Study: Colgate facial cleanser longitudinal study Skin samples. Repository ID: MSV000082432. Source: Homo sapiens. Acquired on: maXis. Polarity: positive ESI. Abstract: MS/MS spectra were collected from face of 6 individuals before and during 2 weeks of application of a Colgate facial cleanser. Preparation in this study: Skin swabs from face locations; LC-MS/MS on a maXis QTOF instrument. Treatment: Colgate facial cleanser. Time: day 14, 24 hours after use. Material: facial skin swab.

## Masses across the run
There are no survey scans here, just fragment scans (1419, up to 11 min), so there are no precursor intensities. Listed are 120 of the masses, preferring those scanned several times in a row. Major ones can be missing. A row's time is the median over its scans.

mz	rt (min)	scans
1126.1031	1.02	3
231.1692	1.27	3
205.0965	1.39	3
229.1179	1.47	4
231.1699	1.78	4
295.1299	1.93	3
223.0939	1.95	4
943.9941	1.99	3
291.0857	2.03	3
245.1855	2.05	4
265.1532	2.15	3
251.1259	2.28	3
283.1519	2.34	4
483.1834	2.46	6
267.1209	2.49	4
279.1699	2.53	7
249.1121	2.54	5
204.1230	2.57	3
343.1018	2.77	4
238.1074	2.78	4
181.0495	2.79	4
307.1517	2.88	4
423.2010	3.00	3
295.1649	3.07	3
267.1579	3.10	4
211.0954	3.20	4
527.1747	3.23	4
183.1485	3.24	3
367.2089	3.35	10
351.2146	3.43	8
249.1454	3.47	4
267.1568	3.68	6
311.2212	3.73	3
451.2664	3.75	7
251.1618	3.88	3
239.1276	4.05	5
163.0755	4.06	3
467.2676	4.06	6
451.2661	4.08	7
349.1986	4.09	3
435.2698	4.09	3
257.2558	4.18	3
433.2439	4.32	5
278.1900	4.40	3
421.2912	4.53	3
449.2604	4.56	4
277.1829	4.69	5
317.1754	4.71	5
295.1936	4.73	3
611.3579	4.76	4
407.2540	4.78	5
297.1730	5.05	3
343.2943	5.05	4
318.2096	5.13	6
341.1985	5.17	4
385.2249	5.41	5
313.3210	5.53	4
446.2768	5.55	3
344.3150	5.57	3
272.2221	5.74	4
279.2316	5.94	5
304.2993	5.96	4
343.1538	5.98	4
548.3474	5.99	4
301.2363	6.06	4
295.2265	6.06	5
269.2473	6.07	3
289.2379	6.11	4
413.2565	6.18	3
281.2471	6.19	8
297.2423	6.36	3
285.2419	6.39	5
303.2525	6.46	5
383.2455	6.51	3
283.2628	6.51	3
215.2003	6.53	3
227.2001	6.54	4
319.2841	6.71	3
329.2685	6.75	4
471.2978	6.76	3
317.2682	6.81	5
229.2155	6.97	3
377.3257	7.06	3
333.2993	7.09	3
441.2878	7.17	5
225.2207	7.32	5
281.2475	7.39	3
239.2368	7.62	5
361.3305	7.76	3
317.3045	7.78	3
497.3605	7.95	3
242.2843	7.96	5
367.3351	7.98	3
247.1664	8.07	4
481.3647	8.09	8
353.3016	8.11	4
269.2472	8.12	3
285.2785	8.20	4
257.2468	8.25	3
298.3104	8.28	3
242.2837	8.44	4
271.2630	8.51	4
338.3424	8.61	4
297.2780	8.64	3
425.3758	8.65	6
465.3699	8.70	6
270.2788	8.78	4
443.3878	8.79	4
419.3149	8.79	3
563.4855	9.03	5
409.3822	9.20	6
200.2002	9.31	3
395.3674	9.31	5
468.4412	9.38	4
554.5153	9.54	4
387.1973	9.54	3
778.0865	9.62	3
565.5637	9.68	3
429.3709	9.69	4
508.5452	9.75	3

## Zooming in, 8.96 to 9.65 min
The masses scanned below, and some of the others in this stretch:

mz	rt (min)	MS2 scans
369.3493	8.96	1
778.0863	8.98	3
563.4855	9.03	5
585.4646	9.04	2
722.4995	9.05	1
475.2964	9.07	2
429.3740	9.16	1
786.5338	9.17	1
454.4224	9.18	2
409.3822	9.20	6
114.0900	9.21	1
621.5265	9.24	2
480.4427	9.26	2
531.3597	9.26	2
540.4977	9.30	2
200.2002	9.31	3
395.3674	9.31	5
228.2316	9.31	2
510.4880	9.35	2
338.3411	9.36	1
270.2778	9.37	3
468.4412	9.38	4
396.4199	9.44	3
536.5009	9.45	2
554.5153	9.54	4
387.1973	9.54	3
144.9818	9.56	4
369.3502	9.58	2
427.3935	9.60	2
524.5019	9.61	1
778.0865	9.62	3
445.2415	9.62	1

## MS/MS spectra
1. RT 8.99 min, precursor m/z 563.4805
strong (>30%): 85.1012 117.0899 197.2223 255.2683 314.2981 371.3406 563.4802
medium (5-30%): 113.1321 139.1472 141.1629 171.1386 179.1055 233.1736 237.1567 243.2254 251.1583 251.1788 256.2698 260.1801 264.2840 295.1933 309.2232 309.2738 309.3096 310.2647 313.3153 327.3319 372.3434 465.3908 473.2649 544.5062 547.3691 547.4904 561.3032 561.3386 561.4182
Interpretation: By mass alone: 171.1386 C10H19O2+, 141.1629 C10H21+, 139.1472 C10H19+, 113.1321 C8H17+, 85.1012 C6H13+.

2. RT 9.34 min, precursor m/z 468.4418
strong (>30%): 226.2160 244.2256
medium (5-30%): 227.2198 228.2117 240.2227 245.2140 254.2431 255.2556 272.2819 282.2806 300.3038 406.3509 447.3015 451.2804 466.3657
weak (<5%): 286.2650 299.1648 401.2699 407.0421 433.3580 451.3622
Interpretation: Likely formula C29H57NO3 ([M+H]+, ion C29H58NO3+). A better scan would help confirm this.
Fragment ions: 226.2160 C14H28NO+; 244.2256 C14H30NO2+; 282.2806 C18H36NO+

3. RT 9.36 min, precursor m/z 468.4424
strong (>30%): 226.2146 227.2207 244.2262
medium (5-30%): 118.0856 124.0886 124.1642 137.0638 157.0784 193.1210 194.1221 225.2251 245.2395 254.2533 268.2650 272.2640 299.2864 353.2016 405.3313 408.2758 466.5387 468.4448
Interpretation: The ion is C29H58NO3+. Class: Fatty Acyls. A better scan would help confirm this.
Fragment ions: 118.0856 C5H12NO2+; 193.1210 C12H17O2+; 226.2146 C14H28NO+; 244.2262 C14H30NO2+; 268.2650 C17H34NO+; 468.4448 C29H58NO3+ precursor

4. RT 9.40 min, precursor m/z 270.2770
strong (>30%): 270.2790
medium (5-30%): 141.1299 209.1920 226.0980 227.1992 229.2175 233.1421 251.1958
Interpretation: The ion is C17H36NO+. A better scan would help confirm this.

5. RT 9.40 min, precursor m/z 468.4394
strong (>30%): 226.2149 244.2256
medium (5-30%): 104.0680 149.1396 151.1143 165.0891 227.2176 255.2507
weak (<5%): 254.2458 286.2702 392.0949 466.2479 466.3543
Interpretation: Ion formula probably C29H58NO3+. A better scan would help confirm this.
Fragment ions: 226.2149 C14H28NO+; 244.2256 C14H30NO2+; 254.2458 C16H32NO+

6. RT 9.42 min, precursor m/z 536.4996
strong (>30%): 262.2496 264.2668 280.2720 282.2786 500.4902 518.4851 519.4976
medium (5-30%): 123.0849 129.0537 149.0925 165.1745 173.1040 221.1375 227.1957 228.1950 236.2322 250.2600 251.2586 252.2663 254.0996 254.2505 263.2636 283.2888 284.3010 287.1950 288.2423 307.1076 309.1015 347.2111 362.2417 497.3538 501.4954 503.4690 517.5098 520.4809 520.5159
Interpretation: Cer 34:2;O2, C34H65NO3, [M+H]+; ceramide by its class-specific fragments.
Fragment ions: 129.0537 C6H9O3+; 228.1950 C13H26NO2+; 252.2663 C17H34N+; 264.2668 C18H34N+; 282.2786 C18H36NO+

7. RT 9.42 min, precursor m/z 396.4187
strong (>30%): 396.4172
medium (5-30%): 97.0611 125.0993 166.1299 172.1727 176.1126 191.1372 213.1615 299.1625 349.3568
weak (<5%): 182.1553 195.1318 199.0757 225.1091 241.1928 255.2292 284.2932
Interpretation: Ion formula probably C26H54NO+. A better scan would help confirm this.

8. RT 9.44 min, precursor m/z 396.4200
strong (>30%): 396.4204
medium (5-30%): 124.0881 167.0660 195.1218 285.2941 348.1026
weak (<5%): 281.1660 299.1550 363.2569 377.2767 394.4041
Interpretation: Ion formula probably C26H54NO+. A better scan would help confirm this.

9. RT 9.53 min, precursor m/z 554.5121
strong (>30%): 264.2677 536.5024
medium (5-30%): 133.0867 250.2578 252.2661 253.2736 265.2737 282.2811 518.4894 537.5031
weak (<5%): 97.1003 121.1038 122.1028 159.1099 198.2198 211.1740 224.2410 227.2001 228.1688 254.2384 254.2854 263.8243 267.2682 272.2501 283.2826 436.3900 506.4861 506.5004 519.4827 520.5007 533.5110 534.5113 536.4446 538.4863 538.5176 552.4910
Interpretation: Likely formula C34H67NO4 ([M+H]+, ion C34H68NO4+).
Fragment ions: 252.2661 C17H34N+; 264.2677 C18H34N+; 518.4894 C34H64NO2+ (loss of 2 H2O); 536.5024 C34H66NO3+ (loss of H2O)

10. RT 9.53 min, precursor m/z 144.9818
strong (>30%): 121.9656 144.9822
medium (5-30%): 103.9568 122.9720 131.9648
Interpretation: Ion formula probably C5H2N2NaS+. A better scan would help confirm this. Some main peaks are unassigned, so the spectrum may be mixed.

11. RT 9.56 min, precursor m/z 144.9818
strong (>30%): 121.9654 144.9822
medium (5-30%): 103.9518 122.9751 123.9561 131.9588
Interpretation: Ion formula probably C5H2N2NaS+. A better scan would help confirm this. Some main peaks are unassigned, so the spectrum may be mixed.

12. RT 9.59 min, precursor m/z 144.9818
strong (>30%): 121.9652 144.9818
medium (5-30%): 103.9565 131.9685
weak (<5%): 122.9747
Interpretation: Ion formula probably C5H2N2NaS+. A better scan would help confirm this. Some main peaks are unassigned, so the spectrum may be mixed.

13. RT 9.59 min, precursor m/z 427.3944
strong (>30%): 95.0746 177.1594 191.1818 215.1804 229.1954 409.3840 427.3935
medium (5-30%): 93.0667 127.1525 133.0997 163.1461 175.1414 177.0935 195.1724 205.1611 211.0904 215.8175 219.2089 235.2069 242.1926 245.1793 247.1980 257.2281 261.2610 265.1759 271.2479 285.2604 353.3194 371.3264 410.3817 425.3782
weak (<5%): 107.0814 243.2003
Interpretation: Ion formula probably C30H51O+.

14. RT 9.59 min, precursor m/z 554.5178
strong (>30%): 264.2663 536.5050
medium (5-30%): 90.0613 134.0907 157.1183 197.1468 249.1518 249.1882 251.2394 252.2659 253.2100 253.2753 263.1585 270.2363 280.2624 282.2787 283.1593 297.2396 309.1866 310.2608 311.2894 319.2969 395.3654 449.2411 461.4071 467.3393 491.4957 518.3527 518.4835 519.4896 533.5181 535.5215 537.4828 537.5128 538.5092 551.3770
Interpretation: Likely formula C34H67NO4 ([M+H]+, ion C34H68NO4+). A better scan would help confirm this.
Fragment ions: 264.2663 C18H34N+; 280.2624 C18H34NO+; 282.2787 C18H36NO+; 297.2396 C18H33O3+; 536.5050 C34H66NO3+ (loss of H2O); 537.4828 C34H65O4+ (loss of NH3)

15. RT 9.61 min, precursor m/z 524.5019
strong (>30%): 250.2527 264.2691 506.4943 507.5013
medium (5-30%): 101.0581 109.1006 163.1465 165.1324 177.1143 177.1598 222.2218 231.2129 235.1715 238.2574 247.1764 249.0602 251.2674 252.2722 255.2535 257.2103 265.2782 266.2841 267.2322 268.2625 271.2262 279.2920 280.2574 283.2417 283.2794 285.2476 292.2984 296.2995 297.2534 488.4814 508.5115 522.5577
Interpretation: Likely formula C33H65NO3 ([M+H]+, ion C33H66NO3+). Class: Sphingolipids.
Fragment ions: 109.1006 C8H13+; 163.1465 C12H19+; 222.2218 C15H28N+; 250.2527 C17H32N+; 257.2103 C15H29O3+; 264.2691 C18H34N+; 266.2841 C18H36N+; 267.2322 C17H31O2+; 268.2625 C17H34NO+; 271.2262 C16H31O3+; 283.2417 C21H31+; 292.2984 C20H38N+; 488.4814 C33H62NO+ (loss of 2 H2O); 506.4943 C33H64NO2+ (loss of H2O)

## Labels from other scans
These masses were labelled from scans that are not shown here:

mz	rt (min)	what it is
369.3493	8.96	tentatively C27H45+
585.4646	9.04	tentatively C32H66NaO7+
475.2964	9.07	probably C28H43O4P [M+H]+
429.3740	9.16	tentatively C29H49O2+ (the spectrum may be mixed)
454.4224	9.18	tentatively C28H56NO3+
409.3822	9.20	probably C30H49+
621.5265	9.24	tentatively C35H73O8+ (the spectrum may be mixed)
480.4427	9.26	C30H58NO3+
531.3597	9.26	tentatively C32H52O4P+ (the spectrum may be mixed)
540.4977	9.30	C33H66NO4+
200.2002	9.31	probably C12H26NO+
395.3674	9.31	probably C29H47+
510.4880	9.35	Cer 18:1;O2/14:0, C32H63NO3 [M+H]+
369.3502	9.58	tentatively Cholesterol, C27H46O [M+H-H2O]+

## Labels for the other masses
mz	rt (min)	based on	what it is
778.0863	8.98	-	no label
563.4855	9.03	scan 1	no label
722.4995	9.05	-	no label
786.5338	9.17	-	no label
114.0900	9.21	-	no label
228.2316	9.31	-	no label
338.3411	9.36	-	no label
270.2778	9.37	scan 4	probably C17H36NO+
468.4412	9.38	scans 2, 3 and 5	probably C29H57NO3 [M+H]+
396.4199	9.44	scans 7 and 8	tentatively C26H54NO+
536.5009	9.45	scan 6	Cer 34:2;O2, C34H65NO3 [M+H]+
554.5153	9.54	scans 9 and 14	probably C34H67NO4 [M+H]+
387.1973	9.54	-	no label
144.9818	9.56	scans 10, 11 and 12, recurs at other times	tentatively C5H2N2NaS+ (the spectrum may be mixed) (perhaps background, or a peak's tail)
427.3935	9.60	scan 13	tentatively C30H51O+
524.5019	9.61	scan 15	probably C33H65NO3 [M+H]+
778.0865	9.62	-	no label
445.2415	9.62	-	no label